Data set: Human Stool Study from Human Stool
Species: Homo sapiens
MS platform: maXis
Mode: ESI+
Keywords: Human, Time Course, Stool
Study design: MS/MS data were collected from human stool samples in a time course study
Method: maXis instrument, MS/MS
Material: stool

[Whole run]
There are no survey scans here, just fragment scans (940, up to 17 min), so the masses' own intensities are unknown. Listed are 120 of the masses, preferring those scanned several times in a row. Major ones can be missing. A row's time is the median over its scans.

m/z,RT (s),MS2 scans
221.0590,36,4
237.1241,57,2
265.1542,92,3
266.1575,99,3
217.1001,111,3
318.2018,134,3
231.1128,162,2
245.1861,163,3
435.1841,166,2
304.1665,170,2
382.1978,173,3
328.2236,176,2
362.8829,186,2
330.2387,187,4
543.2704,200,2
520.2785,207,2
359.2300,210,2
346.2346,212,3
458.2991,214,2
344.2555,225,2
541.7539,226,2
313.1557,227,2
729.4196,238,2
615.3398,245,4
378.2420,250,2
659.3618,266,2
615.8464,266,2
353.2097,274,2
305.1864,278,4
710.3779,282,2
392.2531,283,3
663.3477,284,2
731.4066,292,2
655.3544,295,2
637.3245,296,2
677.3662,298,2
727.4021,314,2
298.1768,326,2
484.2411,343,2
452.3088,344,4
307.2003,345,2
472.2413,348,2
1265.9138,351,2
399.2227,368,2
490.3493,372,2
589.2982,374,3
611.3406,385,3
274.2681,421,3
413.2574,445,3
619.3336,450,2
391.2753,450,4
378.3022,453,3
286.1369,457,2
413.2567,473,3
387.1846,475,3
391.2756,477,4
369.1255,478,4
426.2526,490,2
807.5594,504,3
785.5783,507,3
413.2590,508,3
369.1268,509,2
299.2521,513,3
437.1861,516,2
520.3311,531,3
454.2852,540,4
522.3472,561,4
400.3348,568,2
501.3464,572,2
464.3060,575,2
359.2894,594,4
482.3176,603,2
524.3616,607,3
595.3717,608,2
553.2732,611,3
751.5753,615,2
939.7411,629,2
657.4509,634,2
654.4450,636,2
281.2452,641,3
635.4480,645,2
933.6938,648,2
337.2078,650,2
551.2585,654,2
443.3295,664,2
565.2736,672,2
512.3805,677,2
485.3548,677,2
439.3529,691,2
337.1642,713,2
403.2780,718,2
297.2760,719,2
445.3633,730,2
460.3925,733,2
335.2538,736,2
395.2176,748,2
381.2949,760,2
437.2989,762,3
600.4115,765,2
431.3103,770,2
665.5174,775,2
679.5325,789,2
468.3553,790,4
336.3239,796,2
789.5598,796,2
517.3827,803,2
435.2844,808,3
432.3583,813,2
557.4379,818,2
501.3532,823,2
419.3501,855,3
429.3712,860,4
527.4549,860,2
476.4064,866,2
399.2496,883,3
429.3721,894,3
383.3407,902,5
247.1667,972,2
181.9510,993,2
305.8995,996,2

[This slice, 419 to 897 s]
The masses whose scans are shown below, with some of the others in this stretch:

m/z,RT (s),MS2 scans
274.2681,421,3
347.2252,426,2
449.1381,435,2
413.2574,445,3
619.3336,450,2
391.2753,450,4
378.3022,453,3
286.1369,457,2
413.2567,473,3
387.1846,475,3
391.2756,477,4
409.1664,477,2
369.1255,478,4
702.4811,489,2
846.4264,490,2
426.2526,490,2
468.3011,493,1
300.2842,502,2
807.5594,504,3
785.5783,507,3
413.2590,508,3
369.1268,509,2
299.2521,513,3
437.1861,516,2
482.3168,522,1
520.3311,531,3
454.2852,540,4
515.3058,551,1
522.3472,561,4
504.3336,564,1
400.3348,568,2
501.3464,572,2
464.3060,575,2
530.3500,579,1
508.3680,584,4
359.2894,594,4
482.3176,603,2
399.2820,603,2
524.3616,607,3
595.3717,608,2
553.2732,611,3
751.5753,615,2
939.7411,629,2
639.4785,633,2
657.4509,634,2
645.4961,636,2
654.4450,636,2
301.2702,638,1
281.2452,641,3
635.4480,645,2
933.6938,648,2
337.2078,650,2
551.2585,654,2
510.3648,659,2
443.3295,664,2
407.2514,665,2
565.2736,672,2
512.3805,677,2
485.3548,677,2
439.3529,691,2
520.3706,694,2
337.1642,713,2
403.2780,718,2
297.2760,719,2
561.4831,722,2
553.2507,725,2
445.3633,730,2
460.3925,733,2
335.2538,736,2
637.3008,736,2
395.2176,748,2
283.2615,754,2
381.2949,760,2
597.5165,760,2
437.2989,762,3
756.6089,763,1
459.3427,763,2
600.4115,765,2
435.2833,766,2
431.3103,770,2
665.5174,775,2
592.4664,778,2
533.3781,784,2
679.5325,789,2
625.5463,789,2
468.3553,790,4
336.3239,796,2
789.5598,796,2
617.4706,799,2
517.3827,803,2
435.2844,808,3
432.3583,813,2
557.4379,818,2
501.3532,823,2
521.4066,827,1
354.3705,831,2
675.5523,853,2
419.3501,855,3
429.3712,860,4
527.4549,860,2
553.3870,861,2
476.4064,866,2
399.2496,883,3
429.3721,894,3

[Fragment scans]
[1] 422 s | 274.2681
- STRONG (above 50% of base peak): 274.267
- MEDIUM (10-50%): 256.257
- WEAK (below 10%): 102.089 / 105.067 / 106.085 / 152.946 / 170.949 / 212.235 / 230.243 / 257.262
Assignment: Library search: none. No confident formula. Mass differences fit H2O to 256.257.

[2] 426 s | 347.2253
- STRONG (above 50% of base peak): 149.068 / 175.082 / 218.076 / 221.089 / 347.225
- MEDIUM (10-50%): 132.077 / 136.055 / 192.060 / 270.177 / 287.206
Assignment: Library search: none. No confident formula. Mass differences fit C2H4O2 to 287.206.

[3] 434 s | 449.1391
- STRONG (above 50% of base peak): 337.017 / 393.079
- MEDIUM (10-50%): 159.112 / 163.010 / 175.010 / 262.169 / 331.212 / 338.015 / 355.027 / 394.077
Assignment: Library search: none. No confident formula. Mass differences fit C4H8 to 393.079.

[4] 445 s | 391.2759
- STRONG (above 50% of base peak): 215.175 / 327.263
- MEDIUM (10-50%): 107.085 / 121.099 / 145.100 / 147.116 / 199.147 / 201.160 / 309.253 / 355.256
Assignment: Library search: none. No confident formula. Mass differences fit 2 H2O to 355.256, CH2O2 + H2O to 327.263.

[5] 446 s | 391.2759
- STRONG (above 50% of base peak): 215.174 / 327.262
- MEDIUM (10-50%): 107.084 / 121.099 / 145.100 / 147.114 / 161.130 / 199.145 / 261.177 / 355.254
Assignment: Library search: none. No confident formula. Mass differences fit 2 H2O to 355.254, CH2O2 + H2O to 327.262.

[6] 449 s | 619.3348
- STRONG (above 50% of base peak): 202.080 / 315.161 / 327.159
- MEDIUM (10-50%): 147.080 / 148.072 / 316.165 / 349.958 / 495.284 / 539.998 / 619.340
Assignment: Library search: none. No confident formula.

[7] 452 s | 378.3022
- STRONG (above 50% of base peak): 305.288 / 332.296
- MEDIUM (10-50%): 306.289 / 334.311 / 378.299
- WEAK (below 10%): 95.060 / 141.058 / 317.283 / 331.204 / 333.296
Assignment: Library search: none. Formula candidates: C23H40NO3+, score 0.47. Mass differences fit CO2 to 334.311, CH2O2 to 332.296.

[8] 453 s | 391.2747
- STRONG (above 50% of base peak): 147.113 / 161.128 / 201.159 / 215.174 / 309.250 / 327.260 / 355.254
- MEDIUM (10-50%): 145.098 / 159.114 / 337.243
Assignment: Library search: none. No confident formula. Mass differences fit 2 H2O to 355.254, 3 H2O to 337.243, CH2O2 + H2O to 327.260.

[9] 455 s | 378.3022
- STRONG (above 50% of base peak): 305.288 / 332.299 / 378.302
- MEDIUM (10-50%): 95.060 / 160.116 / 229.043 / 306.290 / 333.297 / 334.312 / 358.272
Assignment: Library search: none. No confident formula. Mass differences fit CO2 to 334.312, CH2O2 to 332.299.

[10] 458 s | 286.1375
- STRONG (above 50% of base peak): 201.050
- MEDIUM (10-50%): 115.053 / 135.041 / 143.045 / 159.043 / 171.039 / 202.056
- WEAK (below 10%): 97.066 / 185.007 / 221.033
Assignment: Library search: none. No confident formula. Small ions: 97.066 C6H9O+.

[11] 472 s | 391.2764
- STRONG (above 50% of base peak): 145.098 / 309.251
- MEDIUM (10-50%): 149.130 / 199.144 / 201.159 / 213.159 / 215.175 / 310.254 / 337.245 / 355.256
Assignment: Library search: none. Formula candidates: C19H39N2O6+, score 0.14. Mass differences fit 2 H2O to 355.256, 3 H2O to 337.245.

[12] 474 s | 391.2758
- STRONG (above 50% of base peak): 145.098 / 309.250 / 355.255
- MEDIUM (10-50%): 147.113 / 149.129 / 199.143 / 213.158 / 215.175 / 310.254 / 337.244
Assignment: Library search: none. No confident formula. Mass differences fit 2 H2O to 355.255, 3 H2O to 337.244.

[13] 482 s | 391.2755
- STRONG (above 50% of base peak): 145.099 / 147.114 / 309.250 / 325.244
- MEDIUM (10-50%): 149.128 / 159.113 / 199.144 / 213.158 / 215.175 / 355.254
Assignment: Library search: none. No confident formula. Mass differences fit 2 H2O to 355.254.

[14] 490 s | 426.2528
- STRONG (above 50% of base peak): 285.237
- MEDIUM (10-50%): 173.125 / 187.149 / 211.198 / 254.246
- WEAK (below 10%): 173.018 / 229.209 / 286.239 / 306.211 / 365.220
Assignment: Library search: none. No confident formula. Mass differences fit C2H8NO4P to 285.237.

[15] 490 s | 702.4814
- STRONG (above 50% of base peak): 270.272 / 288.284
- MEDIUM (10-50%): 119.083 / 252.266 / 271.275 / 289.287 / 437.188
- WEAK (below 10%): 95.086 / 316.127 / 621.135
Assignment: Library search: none. No confident formula. Small ions: 95.086 C7H11+.

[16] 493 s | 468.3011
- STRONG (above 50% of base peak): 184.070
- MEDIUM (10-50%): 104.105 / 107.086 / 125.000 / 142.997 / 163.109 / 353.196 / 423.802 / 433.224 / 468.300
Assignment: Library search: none. No confident formula. Small ions: 142.997 C5H3O5+, 107.086 C8H11+, 104.105 C5H14NO+.

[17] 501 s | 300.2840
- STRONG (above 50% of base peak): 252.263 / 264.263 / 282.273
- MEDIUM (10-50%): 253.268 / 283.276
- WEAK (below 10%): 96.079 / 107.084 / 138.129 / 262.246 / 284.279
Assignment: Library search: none. No confident formula. Mass differences fit H2O to 282.273, 2 H2O to 264.263.

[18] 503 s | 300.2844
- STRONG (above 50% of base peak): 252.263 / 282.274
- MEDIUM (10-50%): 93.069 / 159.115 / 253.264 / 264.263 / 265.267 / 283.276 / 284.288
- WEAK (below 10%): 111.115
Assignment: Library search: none. No confident formula. Mass differences fit H2O to 282.274, 2 H2O to 264.263.

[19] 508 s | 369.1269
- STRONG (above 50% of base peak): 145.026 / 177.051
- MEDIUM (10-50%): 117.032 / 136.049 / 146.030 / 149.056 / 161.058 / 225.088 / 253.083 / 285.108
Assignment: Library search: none. Formula candidates: C14H22N2NaO8+, score 0.19; C16H21N2O8+, score 0.10.

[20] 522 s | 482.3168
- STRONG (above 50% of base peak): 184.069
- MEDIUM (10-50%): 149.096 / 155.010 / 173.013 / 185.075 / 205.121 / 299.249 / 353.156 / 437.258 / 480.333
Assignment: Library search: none. No confident formula. Mass differences fit C2H7N to 437.258.

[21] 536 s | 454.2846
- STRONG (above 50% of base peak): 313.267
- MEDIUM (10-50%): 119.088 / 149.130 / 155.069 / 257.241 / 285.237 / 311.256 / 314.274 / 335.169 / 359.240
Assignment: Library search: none. No confident formula. Mass differences fit C2H8NO4P to 313.267.

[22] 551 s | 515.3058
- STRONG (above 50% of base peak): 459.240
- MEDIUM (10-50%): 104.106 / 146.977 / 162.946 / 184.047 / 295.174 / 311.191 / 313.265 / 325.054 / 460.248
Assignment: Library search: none. No confident formula. Mass differences fit C4H8 to 459.240. Small ions: 104.106 C5H14NO+.

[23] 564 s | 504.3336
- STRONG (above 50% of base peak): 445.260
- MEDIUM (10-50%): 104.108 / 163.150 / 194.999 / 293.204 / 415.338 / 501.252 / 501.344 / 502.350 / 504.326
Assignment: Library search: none. No confident formula. Mass differences fit C3H9N to 445.260. Small ions: 163.150 C12H19+, 104.108 C5H14NO+.

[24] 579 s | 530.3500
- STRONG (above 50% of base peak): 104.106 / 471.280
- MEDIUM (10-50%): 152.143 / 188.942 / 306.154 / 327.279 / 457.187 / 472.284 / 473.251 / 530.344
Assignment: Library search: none. No confident formula. Mass differences fit C3H9N to 471.280. Small ions: 104.106 C5H14NO+.

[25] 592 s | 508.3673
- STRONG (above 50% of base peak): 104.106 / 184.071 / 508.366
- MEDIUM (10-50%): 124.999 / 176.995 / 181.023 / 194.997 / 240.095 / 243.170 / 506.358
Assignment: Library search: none. No confident formula. Small ions: 104.106 C5H14NO+.

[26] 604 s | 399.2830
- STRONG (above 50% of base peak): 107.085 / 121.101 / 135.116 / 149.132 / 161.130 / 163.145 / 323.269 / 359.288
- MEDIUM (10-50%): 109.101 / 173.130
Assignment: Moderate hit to Lithocholic acid, CC(CCC(=O)O)C1CCC2C3CCC4CC(O)CCC4(C)C3CCC12C; C24H40O3 as [M+Na]+. The formula is firmer than the structure. Class: Lipids and lipid-like molecules / Steroids and steroid derivatives.
Assigned peaks: 121.101 = C9H13+; 109.101 = C8H13+

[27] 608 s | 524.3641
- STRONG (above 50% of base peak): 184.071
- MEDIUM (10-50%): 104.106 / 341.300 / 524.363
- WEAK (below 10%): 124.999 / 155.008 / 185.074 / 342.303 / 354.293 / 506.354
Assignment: Ion formula C26H55NO7P+; adduct and structure open. Likely class: Glycerophospholipids.
Assigned peaks: 124.999 = C2H6O4P+; 104.106 = C5H14NO+

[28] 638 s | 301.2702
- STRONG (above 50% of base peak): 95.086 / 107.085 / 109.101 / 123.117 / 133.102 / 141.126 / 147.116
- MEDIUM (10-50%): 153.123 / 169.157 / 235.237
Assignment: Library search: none. Formula candidates: C18H37O3+, score 0.14. Small ions: 95.086 C7H11+.

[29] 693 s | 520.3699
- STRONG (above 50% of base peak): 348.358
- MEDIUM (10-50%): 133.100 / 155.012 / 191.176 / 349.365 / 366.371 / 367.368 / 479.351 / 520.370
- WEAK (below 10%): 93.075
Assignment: Tentative composition C27H55NO6P+. A better scan would help confirm this.

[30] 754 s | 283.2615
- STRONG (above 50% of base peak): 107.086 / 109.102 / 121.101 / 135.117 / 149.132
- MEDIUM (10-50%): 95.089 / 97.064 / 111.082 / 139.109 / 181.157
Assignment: C18H35O2+; most likely C18H34O2 as [M+H]+. No structure assigned.
Assigned peaks: 181.157 = C12H21O+; 149.132 = C11H17+; 135.117 = C10H15+; 121.101 = C9H13+; 111.082 = C7H11O+; 109.102 = C8H13+; 107.086 = C8H11+; 97.064 = C6H9O+

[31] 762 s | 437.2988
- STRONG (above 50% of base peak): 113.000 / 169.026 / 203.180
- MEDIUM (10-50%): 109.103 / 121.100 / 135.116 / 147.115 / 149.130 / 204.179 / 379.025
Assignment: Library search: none. No confident formula.

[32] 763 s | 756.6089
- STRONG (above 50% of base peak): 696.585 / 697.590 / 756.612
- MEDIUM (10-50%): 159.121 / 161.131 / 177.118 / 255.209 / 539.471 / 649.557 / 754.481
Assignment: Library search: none. No confident formula. Mass differences fit C2H4O2 to 696.585.

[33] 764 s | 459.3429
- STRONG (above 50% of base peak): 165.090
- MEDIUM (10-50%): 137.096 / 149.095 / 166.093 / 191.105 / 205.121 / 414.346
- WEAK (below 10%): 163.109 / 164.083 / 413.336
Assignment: Ion formula C29H47O4+; adduct and structure open. Likely class: Prenol lipids.
Assigned peaks: 205.121 = C13H17O2+; 191.105 = C12H15O2+; 165.090 = C10H13O2+; 149.095 = C10H13O+; 137.096 = C9H13O+
Candidates for C29H46O4 [M+H]+, with the chance of each: 0.14 CC(=CCCC(C)CCCC(C)CCCC1(C)CCc2c(C)c(O)c(C)c(C)c2O1)C(=O)O (in silico); 0.10 Cc1c(C)c2c(c(C=O)c1O)CCC(C)(C(=O)CCC(C)CCCC(C)CCCC(C)C)O2; 0.76 not listed

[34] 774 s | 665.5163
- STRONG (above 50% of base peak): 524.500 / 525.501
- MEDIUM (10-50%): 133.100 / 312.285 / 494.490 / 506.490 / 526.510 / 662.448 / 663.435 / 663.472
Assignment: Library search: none. No confident formula. Mass differences fit C2H8NO4P to 524.500.

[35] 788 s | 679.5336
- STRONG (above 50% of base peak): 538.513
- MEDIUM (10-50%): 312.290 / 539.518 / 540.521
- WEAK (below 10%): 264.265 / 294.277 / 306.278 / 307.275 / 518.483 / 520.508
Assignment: C36H76N2O7P+; most likely C36H75N2O7P as [M+H]+. No structure assigned. Likely class: Organic phosphoric acids and derivatives.
Assigned peaks: 520.508 = C34H66NO2+; 312.290 = C19H38NO2+; 306.278 = C20H36NO+; 294.277 = C19H36NO+

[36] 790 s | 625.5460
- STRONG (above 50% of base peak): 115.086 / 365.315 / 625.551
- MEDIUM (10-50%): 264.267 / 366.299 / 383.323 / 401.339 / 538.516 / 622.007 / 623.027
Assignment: Tentative composition C37H73N2O5+. A better scan would help confirm this.
Assigned peaks: 625.551 = C37H73N2O5+ precursor; 538.516 = C34H68NO3+ (C3H5NO2 lost); 401.339 = C22H45N2O4+; 383.323 = C22H43N2O3+; 366.299 = C22H40NO3+; 365.315 = C22H41N2O2+; 264.267 = C18H34N+; 115.086 = C5H11N2O+
Candidates for C37H72N2O5 [M+H]+, with the chance of each: 0.22 Ornithine-containing lipid, CC(C)CCCCCCCCCCCC(=O)OC(CCCCCCCCCCCC(C)C)CC(=O)NC(CCCN)C(=O)O; 0.03 NAOrn 15:0/17:0, CCCCCCCCCCCCCCC(=O)OC(CCCCCCCC)CCCCCCCC(=O)NC(CCCN)C(=O)O; 0.03 5-amino-2-(7-docosanoyloxydecanoylamino)pentanoic acid, CCCCCCCCCCCCCCCCCCCCCC(=O)OC(CCC)CCCCCC(=O)NC(CCCN)C(=O)O; 0.03 5-amino-2-(9-undecanoyloxyhenicosanoylamino)pentanoic acid, CCCCCCCCCCCCC(CCCCCCCC(=O)NC(CCCN)C(=O)O)OC(=O)CCCCCCCCCC; 0.69 not listed

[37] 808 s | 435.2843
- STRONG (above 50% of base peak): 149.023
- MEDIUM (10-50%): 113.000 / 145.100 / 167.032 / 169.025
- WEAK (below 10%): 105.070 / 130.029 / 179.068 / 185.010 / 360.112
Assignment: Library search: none. Formula candidates: C24H39N2O5+, score 0.22.

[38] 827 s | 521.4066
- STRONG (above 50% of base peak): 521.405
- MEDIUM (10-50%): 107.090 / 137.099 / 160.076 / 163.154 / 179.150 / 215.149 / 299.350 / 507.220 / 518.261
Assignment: Ion formula C32H54N2NaO2+; adduct and structure open. Another ion of the same compound would help confirm this.

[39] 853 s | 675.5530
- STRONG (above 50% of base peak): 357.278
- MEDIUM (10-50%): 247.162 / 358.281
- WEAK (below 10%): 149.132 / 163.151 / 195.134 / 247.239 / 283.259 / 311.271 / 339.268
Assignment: Ion formula C42H75O6+; adduct and structure open. Likely class: Steroids and steroid derivatives.
Assigned peaks: 357.278 = C24H37O2+; 339.268 = C24H35O+; 311.271 = C23H35+; 149.132 = C11H17+

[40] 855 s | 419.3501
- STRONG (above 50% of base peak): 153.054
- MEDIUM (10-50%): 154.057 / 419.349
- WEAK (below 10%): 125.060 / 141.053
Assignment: C27H47O3+; most likely C27H46O3 as [M+H]+. No structure assigned.
Assigned peaks: 419.349 = C27H47O3+ precursor; 153.054 = C8H9O3+; 141.053 = C7H9O3+; 125.060 = C7H9O2+
Candidates for C27H46O3 [M+H]+, with the chance of each: 0.08 CCCCCCCCCCCCCCCCCCCCC1=CC(=O)C=C(OC)C1=O (in silico); 0.04 COc1c(O)cc(O)cc1CCC(C)CCCC(C)CCCC(C)CCC=C(C)C; 0.88 not listed

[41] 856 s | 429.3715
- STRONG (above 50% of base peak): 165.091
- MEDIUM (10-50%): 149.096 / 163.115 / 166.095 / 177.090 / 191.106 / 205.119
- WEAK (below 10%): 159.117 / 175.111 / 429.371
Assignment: Ion formula C29H49O2+; adduct and structure open. Likely class: Prenol lipids.
Assigned peaks: 429.371 = C29H49O2+ precursor; 191.106 = C12H15O2+; 177.090 = C11H13O2+; 175.111 = C12H15O+; 165.091 = C10H13O2+; 159.117 = C12H15+; 149.096 = C10H13O+
Candidates for C29H48O2 [M+H]+, with the chance of each: 0.26 Cc1c(C)c2c(c(C)c1O)CCC(C)(C=CCC(C)CCCC(C)CCCC(C)C)O2; 0.74 not listed

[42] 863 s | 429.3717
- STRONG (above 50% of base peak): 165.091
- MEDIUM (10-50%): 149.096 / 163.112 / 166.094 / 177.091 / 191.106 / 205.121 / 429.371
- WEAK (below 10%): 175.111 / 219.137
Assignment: Ion formula C29H49O2+; adduct and structure open. Likely class: Prenol lipids.
Assigned peaks: 429.371 = C29H49O2+ precursor; 219.137 = C14H19O2+; 205.121 = C13H17O2+; 191.106 = C12H15O2+; 177.091 = C11H13O2+; 175.111 = C12H15O+; 165.091 = C10H13O2+; 163.112 = C11H15O+; 149.096 = C10H13O+
Candidates, with the chance of each: 0.12 Cc1c(C)c2c(c(C)c1O)C=CC(C)(CCCC(C)CCCC(C)CCCC(C)C)O2 as [M+H]+; 0.09 Tocopherylquinone, CC1=C(C)C(=O)C(CCC(C)(O)CCCC(C)CCCC(C)CCCC(C)C)=C(C)C1=O as [M+H-H2O]+; 0.04 Cc1c(C)c2c(c(C)c1O)CCC(C)(CCCC(C)CCCC(C)CCCC(C)(C)O)O2 as [M+H-H2O]+; 0.03 13-hydroxy-alpha-tocopherol, Cc1c(C)c2c(c(C)c1O)CCC(C)(CCCC(C)CCCC(C)CCCC(C)CO)O2 as [M+H-H2O]+; 0.72 not listed

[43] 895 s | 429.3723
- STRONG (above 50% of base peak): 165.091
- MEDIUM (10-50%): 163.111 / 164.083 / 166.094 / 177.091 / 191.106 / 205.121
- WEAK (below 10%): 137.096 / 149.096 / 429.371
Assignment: C29H49O2+; most likely C29H48O2 as [M+H]+. No structure assigned. Likely class: Prenol lipids.
Assigned peaks: 429.371 = C29H49O2+ precursor; 205.121 = C13H17O2+; 191.106 = C12H15O2+; 177.091 = C11H13O2+; 165.091 = C10H13O2+; 163.111 = C11H15O+; 149.096 = C10H13O+; 137.096 = C9H13O+

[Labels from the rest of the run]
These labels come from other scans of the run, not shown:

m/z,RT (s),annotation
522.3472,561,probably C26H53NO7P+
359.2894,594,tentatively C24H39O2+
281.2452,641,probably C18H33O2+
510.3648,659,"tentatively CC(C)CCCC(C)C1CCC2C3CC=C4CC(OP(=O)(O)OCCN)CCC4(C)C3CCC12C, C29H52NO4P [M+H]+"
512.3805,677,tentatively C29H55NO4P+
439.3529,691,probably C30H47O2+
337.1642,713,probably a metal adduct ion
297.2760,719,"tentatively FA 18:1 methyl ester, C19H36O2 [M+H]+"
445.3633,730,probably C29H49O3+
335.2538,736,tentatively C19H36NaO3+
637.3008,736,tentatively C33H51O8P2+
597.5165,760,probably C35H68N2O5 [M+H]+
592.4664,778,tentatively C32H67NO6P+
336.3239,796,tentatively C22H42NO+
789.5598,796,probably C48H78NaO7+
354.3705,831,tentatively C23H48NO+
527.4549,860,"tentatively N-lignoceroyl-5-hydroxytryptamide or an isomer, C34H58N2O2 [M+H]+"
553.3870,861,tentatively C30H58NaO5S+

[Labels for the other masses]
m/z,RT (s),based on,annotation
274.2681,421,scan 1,not assigned
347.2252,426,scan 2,not assigned
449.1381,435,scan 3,not assigned
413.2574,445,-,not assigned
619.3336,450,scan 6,not assigned
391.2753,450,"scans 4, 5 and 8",not assigned
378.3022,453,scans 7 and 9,not assigned
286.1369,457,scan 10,not assigned
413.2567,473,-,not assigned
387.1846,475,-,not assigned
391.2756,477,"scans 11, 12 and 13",not assigned
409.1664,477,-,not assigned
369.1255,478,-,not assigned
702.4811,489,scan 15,not assigned
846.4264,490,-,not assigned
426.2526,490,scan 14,not assigned
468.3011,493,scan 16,not assigned
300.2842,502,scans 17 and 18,not assigned
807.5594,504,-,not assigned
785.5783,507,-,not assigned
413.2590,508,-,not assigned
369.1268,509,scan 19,not assigned
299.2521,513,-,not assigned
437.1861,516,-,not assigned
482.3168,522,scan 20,not assigned
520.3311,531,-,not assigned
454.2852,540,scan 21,not assigned
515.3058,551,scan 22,not assigned
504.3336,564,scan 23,not assigned
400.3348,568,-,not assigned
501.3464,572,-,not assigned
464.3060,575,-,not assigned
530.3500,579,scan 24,not assigned
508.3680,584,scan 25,not assigned
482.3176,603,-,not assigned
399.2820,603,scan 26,"tentatively Lithocholic acid or an isomer, C24H40O3 [M+Na]+"
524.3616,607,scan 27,C26H55NO7P+
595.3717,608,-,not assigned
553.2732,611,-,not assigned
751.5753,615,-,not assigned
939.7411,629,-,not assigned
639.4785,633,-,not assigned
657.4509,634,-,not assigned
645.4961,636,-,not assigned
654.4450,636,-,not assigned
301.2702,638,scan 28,not assigned
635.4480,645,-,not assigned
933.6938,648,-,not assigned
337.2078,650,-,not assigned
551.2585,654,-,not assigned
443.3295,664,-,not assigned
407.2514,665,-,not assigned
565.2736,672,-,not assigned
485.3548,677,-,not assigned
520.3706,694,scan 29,tentatively C27H55NO6P+
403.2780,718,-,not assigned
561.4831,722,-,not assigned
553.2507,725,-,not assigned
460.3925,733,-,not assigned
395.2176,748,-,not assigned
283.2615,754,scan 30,probably C18H34O2 [M+H]+
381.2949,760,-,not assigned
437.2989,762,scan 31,not assigned
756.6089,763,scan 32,not assigned
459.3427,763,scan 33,C29H47O4+
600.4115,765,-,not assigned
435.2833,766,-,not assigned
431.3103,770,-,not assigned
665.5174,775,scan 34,not assigned
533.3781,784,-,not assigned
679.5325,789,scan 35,probably C36H75N2O7P [M+H]+
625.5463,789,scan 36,tentatively C37H73N2O5+
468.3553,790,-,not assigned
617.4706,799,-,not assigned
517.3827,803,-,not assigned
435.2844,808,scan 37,not assigned
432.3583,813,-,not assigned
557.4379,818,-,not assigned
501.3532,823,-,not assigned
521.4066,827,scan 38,probably C32H54N2NaO2+
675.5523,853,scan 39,C42H75O6+
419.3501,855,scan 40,probably C27H46O3 [M+H]+
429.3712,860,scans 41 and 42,C29H49O2+
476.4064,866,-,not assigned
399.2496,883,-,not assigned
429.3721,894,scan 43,probably C29H48O2 [M+H]+